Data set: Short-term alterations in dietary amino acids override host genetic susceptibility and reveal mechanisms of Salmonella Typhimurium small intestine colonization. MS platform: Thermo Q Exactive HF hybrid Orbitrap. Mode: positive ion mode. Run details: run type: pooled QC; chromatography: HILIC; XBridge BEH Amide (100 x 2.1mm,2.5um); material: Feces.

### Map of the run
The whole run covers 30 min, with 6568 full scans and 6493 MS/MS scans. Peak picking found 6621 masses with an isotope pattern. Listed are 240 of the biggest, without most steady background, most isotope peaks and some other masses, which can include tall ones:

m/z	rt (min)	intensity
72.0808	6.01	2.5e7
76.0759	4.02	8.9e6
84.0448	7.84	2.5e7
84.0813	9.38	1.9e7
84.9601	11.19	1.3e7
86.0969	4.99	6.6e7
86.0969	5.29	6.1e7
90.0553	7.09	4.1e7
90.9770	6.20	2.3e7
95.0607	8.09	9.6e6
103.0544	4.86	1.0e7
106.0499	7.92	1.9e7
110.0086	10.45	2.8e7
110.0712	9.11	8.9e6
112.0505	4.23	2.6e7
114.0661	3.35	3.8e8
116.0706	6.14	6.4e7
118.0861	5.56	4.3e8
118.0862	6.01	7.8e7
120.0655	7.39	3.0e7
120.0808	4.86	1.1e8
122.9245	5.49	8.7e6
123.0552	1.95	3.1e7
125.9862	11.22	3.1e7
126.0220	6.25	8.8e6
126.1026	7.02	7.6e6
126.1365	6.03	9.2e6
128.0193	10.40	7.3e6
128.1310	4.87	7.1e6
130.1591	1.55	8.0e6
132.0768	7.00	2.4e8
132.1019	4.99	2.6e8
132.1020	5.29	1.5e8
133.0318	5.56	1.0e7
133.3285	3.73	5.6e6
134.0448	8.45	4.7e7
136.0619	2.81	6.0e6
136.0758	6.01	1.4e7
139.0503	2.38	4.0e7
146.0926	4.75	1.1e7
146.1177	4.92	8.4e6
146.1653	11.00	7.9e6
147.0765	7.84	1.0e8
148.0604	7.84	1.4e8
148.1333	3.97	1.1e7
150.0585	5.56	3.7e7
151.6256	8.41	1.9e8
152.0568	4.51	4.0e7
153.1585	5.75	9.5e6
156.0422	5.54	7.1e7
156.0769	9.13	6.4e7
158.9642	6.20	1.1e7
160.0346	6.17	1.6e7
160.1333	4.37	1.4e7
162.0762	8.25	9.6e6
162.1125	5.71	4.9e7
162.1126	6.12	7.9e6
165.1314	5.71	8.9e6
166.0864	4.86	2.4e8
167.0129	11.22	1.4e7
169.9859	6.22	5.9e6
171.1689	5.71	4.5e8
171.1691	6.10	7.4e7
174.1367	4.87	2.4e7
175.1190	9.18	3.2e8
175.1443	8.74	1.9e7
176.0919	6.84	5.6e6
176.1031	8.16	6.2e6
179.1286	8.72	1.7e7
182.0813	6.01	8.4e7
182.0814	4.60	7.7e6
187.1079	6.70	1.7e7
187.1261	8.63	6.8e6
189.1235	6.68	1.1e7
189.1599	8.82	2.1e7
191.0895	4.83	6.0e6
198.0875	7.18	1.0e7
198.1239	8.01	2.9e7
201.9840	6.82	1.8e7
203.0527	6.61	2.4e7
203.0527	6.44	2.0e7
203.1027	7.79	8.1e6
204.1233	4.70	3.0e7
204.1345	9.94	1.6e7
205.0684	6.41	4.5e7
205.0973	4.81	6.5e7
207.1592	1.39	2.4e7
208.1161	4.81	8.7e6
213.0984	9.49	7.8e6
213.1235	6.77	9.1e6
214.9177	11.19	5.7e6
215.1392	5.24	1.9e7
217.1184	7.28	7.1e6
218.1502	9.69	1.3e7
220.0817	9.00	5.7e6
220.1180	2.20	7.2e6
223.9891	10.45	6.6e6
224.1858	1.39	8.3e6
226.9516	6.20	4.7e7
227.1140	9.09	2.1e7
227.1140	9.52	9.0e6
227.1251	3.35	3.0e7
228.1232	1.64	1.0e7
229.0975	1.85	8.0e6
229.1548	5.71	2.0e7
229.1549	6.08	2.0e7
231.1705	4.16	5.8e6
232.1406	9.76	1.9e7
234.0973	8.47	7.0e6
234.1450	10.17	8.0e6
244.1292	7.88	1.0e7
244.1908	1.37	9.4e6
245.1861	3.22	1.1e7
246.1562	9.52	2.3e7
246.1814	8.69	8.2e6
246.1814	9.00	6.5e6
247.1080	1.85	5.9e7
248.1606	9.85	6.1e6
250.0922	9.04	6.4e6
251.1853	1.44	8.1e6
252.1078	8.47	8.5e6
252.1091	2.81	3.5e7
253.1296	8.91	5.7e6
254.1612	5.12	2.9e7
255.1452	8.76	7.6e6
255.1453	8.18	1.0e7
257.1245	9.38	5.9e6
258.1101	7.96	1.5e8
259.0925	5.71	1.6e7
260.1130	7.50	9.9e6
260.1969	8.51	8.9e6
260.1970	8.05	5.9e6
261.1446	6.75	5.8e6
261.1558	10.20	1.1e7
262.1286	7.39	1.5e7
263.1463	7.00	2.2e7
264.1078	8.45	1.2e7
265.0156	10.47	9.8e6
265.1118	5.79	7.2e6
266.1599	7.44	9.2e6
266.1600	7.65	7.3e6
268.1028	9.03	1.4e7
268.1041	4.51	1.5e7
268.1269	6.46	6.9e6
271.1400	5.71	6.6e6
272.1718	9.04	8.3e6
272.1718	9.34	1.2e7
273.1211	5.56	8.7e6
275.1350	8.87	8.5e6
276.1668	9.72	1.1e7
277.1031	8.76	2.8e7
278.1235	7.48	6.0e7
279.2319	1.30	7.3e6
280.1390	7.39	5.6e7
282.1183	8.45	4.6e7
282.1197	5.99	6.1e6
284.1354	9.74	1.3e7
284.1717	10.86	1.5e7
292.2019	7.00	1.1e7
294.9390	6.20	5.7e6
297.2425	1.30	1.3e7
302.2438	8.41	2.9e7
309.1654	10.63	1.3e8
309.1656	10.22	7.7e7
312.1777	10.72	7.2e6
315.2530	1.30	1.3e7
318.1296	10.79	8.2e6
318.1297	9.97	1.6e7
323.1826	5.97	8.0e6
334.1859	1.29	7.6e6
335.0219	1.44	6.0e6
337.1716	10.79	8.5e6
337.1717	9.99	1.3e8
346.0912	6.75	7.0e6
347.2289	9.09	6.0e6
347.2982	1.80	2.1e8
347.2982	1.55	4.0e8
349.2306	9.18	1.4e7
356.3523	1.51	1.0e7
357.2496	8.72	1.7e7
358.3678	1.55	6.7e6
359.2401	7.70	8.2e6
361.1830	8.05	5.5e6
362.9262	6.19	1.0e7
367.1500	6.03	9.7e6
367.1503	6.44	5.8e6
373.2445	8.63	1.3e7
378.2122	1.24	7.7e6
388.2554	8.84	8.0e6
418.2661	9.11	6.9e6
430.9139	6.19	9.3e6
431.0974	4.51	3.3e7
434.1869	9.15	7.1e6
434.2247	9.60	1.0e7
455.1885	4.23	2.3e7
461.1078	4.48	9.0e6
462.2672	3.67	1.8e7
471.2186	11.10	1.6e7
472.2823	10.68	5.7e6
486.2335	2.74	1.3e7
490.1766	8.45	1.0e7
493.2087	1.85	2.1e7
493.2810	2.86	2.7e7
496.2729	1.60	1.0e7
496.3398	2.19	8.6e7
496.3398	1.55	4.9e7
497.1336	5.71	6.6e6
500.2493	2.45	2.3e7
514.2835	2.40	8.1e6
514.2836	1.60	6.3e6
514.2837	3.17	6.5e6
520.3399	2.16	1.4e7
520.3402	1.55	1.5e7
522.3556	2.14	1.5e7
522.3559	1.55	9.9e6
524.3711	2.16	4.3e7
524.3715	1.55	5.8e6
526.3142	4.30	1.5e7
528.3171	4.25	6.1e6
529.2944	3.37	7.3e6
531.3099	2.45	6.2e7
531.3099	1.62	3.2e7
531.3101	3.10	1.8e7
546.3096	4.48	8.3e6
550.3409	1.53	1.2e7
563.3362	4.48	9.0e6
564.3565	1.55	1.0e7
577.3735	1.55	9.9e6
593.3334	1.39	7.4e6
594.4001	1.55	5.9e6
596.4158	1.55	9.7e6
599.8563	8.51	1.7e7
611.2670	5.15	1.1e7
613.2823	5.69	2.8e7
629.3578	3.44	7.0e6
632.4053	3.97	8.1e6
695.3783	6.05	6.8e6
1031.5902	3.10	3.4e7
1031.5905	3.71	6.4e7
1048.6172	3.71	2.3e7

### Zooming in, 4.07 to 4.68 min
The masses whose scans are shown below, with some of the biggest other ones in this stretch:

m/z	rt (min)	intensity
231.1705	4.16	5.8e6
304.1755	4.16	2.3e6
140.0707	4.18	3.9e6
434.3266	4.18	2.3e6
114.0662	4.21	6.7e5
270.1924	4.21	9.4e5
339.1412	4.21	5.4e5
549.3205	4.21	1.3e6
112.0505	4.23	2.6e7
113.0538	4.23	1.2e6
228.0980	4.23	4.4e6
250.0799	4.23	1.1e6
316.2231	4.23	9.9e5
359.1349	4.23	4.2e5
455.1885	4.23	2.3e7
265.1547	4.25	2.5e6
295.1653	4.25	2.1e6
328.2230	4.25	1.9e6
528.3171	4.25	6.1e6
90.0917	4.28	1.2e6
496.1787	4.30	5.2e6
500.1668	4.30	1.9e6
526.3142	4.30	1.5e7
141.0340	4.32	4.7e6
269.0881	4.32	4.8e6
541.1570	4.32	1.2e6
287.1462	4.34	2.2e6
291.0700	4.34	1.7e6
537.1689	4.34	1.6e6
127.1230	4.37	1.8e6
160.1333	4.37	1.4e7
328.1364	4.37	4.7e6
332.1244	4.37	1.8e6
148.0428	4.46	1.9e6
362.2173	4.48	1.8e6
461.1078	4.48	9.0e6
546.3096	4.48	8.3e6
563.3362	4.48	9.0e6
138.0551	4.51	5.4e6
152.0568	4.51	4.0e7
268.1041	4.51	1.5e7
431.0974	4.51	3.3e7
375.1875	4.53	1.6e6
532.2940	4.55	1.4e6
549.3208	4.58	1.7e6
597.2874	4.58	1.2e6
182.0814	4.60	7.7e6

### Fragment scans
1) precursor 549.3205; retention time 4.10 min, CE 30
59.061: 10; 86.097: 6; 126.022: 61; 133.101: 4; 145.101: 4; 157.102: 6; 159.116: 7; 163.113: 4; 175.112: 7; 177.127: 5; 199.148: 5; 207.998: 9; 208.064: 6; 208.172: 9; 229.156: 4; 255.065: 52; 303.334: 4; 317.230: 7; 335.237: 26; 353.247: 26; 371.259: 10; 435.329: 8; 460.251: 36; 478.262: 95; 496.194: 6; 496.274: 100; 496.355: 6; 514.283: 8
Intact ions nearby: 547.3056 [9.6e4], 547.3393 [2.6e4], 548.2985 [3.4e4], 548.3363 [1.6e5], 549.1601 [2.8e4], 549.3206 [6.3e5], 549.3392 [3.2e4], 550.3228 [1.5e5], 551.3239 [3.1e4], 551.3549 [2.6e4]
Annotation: C26H49N2O8S+; most likely C26H45NO8S as [M+NH4]+. No structure assigned. Confidence 0.94.
Peak formulas, by exact mass: m/z 59.061 C2H7N2+; m/z 86.097 C5H12N+; m/z 126.022 C2H8NO3S+; m/z 157.102 C12H13+; m/z 163.113 C11H15O+; m/z 175.112 C12H15O+; m/z 177.127 C12H17O+; m/z 199.148 C15H19+; m/z 208.064 C7H14NO4S+; m/z 371.259 C24H35O3+; m/z 460.251 C26H38NO4S+; m/z 478.262 C26H40NO5S+; m/z 496.274 C26H42NO6S+ (2 H2O + NH3 lost); m/z 514.283 C26H44NO7S+ (H2O + NH3 lost)
Candidates for C26H45NO8S [M+NH4]+, with the chance of each: CC(CCC(=O)NCCS(=O)(=O)O)C1CCC2(O)C3C(O)CC4CC(O)CC(O)C4(C)C3CCC12C: 0.09; CC(CCC(=O)NCCS(=O)(=O)O)C1CCC2C3C(O)CC4C(O)C(O)CCC4(C)C3CC(O)C12C: 0.05; CC(CCC(=O)NCCS(=O)(=O)O)C1CCC2C3C(O)C(O)C4CC(O)C(O)CC4(C)C3CCC12C (in silico): 0.04; not listed: 0.82

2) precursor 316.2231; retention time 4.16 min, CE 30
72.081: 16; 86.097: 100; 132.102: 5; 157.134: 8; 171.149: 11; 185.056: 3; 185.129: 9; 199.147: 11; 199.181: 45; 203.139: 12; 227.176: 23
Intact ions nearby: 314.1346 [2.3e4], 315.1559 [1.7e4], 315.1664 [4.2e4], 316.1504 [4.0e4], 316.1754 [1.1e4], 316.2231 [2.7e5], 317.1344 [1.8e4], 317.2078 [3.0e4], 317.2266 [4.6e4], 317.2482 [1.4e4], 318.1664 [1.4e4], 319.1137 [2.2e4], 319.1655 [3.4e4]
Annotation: C15H30N3O4+; most likely C15H29N3O4 as [M+H]+. No structure assigned. Confidence 0.94.
Peak formulas, by exact mass: m/z 72.081 C4H10N+; m/z 86.097 C5H12N+; m/z 132.102 C6H14NO2+; m/z 157.134 C8H17N2O+; m/z 171.149 C9H19N2O+; m/z 185.129 C9H17N2O2+; m/z 199.181 C11H23N2O+; m/z 203.139 C9H19N2O3+; m/z 227.176 C12H23N2O2+ (C3H7NO2 lost)

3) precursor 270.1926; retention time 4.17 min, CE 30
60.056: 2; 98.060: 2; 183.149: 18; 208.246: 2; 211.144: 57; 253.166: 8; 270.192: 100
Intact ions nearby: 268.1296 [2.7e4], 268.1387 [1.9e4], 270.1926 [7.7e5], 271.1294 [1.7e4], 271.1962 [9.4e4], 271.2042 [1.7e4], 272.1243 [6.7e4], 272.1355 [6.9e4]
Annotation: C12H24N5O2+; most likely C12H23N5O2 as [M+H]+. No structure assigned. Confidence 0.96. Class: Carboxylic acids and derivatives.
Peak formulas, by exact mass: m/z 98.060 C5H8NO+; m/z 183.149 C10H19N2O+ (C2H5N3O lost); m/z 211.144 C11H19N2O2+ (CH5N3 lost); m/z 253.166 C12H21N4O2+ (NH3 lost); m/z 270.192 C12H24N5O2+ (precursor)
Candidates for C12H23N5O2 [M+H]+, with the chance of each: cyclo(L-Leu-Arg), CC(C)CC1NC(=O)C(CCCNC(=N)N)NC1=O: 0.44; CCC(C)C1NC(=O)C(CCCNC(=N)N)NC1=O (in silico): 0.07; not listed: 0.49

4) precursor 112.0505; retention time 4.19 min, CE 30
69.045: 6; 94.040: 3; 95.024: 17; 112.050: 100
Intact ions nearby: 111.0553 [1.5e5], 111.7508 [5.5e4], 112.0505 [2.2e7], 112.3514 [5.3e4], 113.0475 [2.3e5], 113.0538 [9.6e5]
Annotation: [M+H]+ of C4H5N3O; probably Cytosine, N=c1ccnc(O)[nH]1 or a near isomer. Confidence 0.74. Class: Diazines.
Peak formulas, by exact mass: m/z 69.045 C3H5N2+ (HNCO lost); m/z 94.040 C4H4N3+ (H2O lost); m/z 95.024 C4H3N2O+ (NH3 lost); m/z 112.050 C4H6N3O+ (precursor)
Candidates for C4H5N3O [M+H]+, with the chance of each: Cytosine, N=c1ccnc(O)[nH]1: 0.22; not listed: 0.78

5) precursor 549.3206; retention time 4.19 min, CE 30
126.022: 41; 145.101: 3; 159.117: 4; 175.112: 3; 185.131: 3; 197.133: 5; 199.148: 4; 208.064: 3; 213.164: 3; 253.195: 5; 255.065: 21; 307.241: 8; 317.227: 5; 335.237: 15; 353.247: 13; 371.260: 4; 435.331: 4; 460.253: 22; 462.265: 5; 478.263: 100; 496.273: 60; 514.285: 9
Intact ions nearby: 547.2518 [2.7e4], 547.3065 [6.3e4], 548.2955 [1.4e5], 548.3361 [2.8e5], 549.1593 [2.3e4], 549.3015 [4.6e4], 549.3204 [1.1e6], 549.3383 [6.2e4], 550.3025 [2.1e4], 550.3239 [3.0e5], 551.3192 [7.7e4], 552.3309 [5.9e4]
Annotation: C26H49N2O8S+; most likely C26H45NO8S as [M+NH4]+. No structure assigned. Confidence 0.94. Class: Steroids and steroid derivatives.
Peak formulas, by exact mass: m/z 126.022 C2H8NO3S+; m/z 159.117 C12H15+; m/z 197.133 C15H17+; m/z 253.195 C19H25+; m/z 307.241 C15H35N2O2S+; m/z 317.227 C16H33N2O2S+; m/z 460.253 C26H38NO4S+; m/z 478.263 C26H40NO5S+; m/z 496.273 C26H42NO6S+ (2 H2O + NH3 lost); m/z 514.285 C26H44NO7S+ (H2O + NH3 lost)
Candidates for C26H45NO8S [M+NH4]+, with the chance of each: CC(CCC(=O)NCCS(=O)(=O)O)C1CCC2(O)C3C(O)CC4CC(O)CC(O)C4(C)C3CCC12C: 0.09; CC(CCC(=O)NCCS(=O)(=O)O)C1CCC2C3C(O)CC4C(O)C(O)CCC4(C)C3CC(O)C12C: 0.05; CC(CCC(=O)NCCS(=O)(=O)O)C1CCC2C3C(O)C(O)C4CC(O)C(O)CC4(C)C3CCC12C (in silico): 0.04; not listed: 0.82

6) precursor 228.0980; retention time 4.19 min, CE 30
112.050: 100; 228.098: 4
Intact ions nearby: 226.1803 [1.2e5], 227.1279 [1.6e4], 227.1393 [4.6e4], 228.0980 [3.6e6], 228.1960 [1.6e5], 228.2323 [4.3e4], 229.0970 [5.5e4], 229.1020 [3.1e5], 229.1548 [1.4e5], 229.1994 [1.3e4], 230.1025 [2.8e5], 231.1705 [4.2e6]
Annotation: C9H14N3O4+; most likely C9H13N3O4 as [M+H]+. No structure assigned. Confidence 0.99.
Peak formulas, by exact mass: m/z 112.050 C4H6N3O+; m/z 228.098 C9H14N3O4+ (precursor)
Candidates for C9H13N3O4 [M+H]+, with the chance of each: Deoxycytidine, N=c1ccn(C2CC(O)C(CO)O2)c(O)n1: 0.45; O=c1nccc(NC2CC(O)C(CO)O2)[nH]1: 0.05; not listed: 0.50

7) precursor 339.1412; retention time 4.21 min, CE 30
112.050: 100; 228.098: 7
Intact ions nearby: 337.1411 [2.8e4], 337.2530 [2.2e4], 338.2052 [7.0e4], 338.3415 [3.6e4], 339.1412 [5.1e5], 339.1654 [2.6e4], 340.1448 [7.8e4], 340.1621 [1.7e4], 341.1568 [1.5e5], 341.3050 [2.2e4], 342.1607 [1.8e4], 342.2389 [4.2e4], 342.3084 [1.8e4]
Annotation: Ion formula probably C13H19N6O5+. Confidence 0.53.
Peak formulas, by exact mass: m/z 112.050 C4H6N3O+; m/z 228.098 C9H14N3O4+

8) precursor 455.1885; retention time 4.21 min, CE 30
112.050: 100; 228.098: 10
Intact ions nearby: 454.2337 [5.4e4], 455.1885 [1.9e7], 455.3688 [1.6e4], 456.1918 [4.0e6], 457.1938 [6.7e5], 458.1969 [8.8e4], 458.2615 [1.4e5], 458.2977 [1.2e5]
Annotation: Appears at about the same time as scan 6, and the two masses fit one molecule, C9H13N3O4, as [M+H]+ there and [2M+H]+ here. So this ion is probably C18H27N6O8+.
Peak formulas, by exact mass: m/z 112.050 C4H6N3O+; m/z 228.098 C9H14N3O4+

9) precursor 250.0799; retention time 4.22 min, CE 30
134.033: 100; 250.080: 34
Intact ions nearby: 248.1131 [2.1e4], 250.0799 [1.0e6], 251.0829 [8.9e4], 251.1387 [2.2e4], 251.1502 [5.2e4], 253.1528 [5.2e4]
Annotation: Appears at about the same time as scan 6, and the two masses fit one molecule, C9H13N3O4, as [M+H]+ there and [M+Na]+ here. That would make the ion C9H13N3NaO4+.
Peak formulas, by exact mass: m/z 134.033 C4H5N3NaO+; m/z 250.080 C9H13N3NaO4+ (precursor)
Candidates for C9H13N3O4 [M+Na]+, with the chance of each: Deoxycytidine, N=c1ccn(C2CC(O)C(CO)O2)c(O)n1: 0.33; not listed: 0.67

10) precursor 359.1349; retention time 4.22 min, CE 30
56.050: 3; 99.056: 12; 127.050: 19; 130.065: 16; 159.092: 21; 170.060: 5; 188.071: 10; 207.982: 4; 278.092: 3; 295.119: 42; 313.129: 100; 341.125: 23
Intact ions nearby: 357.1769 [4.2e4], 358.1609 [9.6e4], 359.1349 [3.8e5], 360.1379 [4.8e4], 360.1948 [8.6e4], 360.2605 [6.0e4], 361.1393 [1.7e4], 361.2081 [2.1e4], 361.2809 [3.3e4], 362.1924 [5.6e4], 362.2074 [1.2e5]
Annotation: C17H19N4O5+; most likely C17H18N4O5 as [M+H]+. No structure assigned. Confidence 0.89. Class: Carboxylic acids and derivatives.
Peak formulas, by exact mass: m/z 99.056 C4H7N2O+; m/z 127.050 C5H7N2O2+; m/z 130.065 C9H8N+; m/z 159.092 C10H11N2+; m/z 170.060 C11H8NO+; m/z 188.071 C11H10NO2+; m/z 295.119 C16H15N4O2+ (CH2O2 + H2O lost); m/z 313.129 C16H17N4O3+ (CH2O2 lost); m/z 341.125 C17H17N4O4+ (H2O lost)
Candidates for C17H18N4O5 [M+H]+, with the chance of each: CN1CC(=O)N(CC(=O)NC(Cc2c[nH]c3ccccc23)C(=O)O)C1=O (in silico): 0.09; CC1NC(=O)N(CC(=O)NC(Cc2c[nH]c3ccccc23)C(=O)O)C1=O (in silico): 0.03; not listed: 0.88

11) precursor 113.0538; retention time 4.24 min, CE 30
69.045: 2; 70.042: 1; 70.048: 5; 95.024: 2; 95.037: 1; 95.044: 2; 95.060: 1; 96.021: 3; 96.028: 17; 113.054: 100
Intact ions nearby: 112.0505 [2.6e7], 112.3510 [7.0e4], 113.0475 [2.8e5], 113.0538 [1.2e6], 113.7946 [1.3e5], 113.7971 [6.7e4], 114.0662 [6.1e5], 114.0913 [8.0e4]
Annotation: The ion is C4H6N3O+. What was isolated is the M+1 isotope of that ion.

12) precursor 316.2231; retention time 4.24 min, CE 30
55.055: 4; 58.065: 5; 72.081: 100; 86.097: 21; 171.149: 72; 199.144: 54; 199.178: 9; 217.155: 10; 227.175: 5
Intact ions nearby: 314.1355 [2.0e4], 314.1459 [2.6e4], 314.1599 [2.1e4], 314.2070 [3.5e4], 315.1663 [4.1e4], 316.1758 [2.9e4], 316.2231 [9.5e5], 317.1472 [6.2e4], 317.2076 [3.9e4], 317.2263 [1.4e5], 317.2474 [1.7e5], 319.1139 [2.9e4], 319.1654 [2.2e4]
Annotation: [M+H]+ of C15H29N3O4; probably CC(C)C(N)C(=O)NC(C(=O)NC(C(=O)O)C(C)C)C(C)C or a near isomer. Confidence 0.70. Class: Polypeptides.
Peak formulas, by exact mass: m/z 58.065 C3H8N+; m/z 72.081 C4H10N+; m/z 86.097 C5H12N+; m/z 171.149 C9H19N2O+; m/z 199.144 C10H19N2O2+; m/z 217.155 C10H21N2O3+ (C5H9NO lost); m/z 227.175 C12H23N2O2+ (C3H7NO2 lost)

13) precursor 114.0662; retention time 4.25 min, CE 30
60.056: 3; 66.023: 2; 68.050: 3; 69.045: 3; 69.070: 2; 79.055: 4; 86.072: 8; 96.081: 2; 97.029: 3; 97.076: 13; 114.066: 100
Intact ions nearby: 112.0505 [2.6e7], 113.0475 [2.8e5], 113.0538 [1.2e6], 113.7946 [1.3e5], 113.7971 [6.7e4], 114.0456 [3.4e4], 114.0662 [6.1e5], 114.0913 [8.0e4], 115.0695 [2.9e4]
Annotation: The ion is C4H8N3O+. A better scan would help confirm this.

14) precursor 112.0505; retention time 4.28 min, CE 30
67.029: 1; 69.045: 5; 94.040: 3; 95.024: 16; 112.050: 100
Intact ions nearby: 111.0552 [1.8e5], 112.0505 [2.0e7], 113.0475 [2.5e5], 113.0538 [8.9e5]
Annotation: [M+H]+ of C4H5N3O; probably Cytosine, N=c1ccnc(O)[nH]1 or a near isomer. Confidence 0.75.
Peak formulas, by exact mass: m/z 69.045 C3H5N2+ (HNCO lost); m/z 94.040 C4H4N3+ (H2O lost); m/z 95.024 C4H3N2O+ (NH3 lost); m/z 112.050 C4H6N3O+ (precursor)
Candidates for C4H5N3O [M+H]+, with the chance of each: Cytosine, N=c1ccnc(O)[nH]1: 0.23; not listed: 0.77

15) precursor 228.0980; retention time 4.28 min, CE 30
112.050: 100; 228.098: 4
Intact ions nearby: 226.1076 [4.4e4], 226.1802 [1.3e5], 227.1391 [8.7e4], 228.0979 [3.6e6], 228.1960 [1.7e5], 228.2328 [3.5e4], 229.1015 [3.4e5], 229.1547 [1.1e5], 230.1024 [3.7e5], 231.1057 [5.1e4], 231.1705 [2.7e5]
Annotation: C9H14N3O4+; most likely C9H13N3O4 as [M+H]+. No structure assigned. Confidence 0.99.
Peak formulas, by exact mass: m/z 112.050 C4H6N3O+; m/z 228.098 C9H14N3O4+ (precursor)
Candidates for C9H13N3O4 [M+H]+, with the chance of each: Deoxycytidine, N=c1ccn(C2CC(O)C(CO)O2)c(O)n1: 0.45; O=c1nccc(NC2CC(O)C(CO)O2)[nH]1: 0.05; not listed: 0.50

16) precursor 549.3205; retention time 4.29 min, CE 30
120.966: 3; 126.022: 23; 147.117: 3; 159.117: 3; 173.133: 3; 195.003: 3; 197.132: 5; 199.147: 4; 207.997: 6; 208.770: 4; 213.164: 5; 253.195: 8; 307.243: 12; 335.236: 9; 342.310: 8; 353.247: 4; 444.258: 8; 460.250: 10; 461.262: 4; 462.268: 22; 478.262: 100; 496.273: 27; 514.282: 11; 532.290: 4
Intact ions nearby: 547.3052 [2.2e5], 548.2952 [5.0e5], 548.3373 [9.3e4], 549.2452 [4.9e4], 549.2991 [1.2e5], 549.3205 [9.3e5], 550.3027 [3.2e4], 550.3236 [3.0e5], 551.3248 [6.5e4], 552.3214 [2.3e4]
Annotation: C26H49N2O8S+; most likely C26H45NO8S as [M+NH4]+. No structure assigned. Confidence 0.91. Class: Steroids and steroid derivatives.
Peak formulas, by exact mass: m/z 126.022 C2H8NO3S+; m/z 197.132 C15H17+; m/z 213.164 C16H21+; m/z 253.195 C19H25+; m/z 307.243 C23H31+; m/z 478.262 C26H40NO5S+; m/z 496.273 C26H42NO6S+ (2 H2O + NH3 lost); m/z 514.282 C26H44NO7S+ (H2O + NH3 lost)
Candidates for C26H45NO8S [M+NH4]+, with the chance of each: CC(CC(O)C(=O)NCCS(=O)(=O)O)C1CCC2C3C(O)CC4CC(O)CCC4(C)C3CC(O)C12C: 0.27; CC(CC(O)C(=O)NCCS(=O)(=O)O)C1CC(O)C2C3C(O)CC4CC(O)CCC4(C)C3CCC12C: 0.06; not listed: 0.67

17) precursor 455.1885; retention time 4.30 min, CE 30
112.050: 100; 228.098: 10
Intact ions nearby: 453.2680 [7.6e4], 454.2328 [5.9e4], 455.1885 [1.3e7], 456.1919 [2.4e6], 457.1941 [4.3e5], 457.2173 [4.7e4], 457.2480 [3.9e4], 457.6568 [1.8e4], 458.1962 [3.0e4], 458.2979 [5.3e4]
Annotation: Comes out with scan 6, and together they fit one molecule, C9H13N3O4, as [M+H]+ there and [2M+H]+ here. The ion is then C18H27N6O8+.
Peak formulas, by exact mass: m/z 112.050 C4H6N3O+; m/z 228.098 C9H14N3O4+

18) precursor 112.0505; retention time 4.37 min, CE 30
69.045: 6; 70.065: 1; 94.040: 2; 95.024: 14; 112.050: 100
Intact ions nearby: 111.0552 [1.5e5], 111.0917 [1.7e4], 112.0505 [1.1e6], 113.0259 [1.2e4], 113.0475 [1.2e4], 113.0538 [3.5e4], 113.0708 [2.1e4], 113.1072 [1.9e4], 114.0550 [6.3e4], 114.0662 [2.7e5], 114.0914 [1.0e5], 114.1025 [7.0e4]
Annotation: [M+H]+ of C4H5N3O; probably Cytosine, N=c1ccnc(O)[nH]1 or a near isomer. Confidence 0.74. Class: Diazines.
Peak formulas, by exact mass: m/z 69.045 C3H5N2+ (HNCO lost); m/z 94.040 C4H4N3+ (H2O lost); m/z 95.024 C4H3N2O+ (NH3 lost); m/z 112.050 C4H6N3O+ (precursor)
Candidates for C4H5N3O [M+H]+, with the chance of each: Cytosine, N=c1ccnc(O)[nH]1: 0.45; not listed: 0.55

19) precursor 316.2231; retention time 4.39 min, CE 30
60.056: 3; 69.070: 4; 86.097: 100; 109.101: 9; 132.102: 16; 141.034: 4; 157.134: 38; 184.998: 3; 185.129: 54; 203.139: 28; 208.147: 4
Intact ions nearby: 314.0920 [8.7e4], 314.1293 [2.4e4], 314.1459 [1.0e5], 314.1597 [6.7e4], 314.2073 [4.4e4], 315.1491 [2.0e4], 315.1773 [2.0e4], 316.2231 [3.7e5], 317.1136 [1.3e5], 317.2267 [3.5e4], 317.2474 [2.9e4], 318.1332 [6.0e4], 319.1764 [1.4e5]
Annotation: C15H30N3O4+; most likely C15H29N3O4 as [M+H]+. No structure assigned. Confidence 0.99.
Peak formulas, by exact mass: m/z 69.070 C5H9+; m/z 86.097 C5H12N+; m/z 109.101 C8H13+; m/z 132.102 C6H14NO2+; m/z 157.134 C8H17N2O+; m/z 185.129 C9H17N2O2+; m/z 203.139 C9H19N2O3+
Candidates for C15H29N3O4 [M+H]+, with the chance of each: Leu-Ala-Leu, CC(C)CC(N)C(=O)NC(C)C(=O)NC(CC(C)C)C(=O)O: 0.13; not listed: 0.87

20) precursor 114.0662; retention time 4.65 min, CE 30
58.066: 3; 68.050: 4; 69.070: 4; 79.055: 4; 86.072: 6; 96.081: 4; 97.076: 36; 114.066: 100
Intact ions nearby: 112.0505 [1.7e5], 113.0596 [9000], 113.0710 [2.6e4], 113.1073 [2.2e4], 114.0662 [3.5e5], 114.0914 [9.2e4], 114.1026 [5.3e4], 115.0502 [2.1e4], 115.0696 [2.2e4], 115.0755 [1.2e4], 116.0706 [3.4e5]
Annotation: Ion formula probably C4H8N3O+. This spectrum alone may not be enough to confirm it.

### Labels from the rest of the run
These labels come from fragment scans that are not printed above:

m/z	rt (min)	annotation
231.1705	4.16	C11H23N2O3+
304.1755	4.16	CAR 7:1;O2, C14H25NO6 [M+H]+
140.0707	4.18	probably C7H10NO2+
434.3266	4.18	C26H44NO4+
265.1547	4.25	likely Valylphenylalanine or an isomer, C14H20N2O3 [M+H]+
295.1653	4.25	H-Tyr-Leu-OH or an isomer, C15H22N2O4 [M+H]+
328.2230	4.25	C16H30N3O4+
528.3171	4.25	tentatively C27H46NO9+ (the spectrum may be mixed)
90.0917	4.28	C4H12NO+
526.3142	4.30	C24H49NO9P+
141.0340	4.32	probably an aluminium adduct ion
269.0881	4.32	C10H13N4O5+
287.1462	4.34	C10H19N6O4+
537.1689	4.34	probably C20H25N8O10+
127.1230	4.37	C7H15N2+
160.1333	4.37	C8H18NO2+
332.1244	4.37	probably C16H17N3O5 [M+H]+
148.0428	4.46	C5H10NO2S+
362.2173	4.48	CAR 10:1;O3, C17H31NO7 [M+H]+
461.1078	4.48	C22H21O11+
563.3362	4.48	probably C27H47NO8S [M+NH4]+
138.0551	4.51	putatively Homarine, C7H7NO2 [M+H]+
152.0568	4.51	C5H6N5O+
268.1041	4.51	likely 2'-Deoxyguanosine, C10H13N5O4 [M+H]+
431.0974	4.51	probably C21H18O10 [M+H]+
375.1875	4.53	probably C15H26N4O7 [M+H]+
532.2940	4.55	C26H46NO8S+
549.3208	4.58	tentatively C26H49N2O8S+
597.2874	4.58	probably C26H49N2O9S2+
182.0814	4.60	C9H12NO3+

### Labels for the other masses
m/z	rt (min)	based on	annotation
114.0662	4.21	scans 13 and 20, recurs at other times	probably C4H8N3O+ (perhaps background, or a peak's tail)
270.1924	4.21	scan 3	probably C12H23N5O2 [M+H]+
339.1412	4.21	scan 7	tentatively C13H19N6O5+
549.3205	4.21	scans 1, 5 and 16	probably C26H45NO8S [M+NH4]+
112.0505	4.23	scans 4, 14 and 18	likely Cytosine or an isomer, C4H5N3O [M+H]+
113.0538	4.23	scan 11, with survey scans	probably an isotope peak of 112.0505
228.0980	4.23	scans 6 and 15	probably C9H13N3O4 [M+H]+
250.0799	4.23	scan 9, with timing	probably [M+Na]+ of the molecule that gives 228.0980 (C9H13N3O4)
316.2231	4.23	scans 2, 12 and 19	likely CC(C)C(N)C(=O)NC(C(=O)NC(C(=O)O)C(C)C)C(C)C or an isomer, C15H29N3O4 [M+H]+
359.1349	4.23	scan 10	probably C17H18N4O5 [M+H]+
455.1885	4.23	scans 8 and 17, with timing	probably [2M+H]+ of the molecule that gives 228.0980 (C9H13N3O4)
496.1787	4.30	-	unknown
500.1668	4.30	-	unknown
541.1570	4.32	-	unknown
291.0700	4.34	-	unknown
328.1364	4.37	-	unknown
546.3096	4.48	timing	probably [M+H]+ of the molecule that gives 563.3362 (C27H47NO8S)

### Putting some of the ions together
- At 4.23 min, 3 masses probably come from one molecule, C9H13N3O4: 228.0980 [M+H]+, 250.0799 [M+Na]+ and 455.1885 [2M+H]+.
- At 4.48 min, 2 masses probably come from one molecule, C27H47NO8S: 563.3362 [M+NH4]+ and 546.3096 [M+H]+.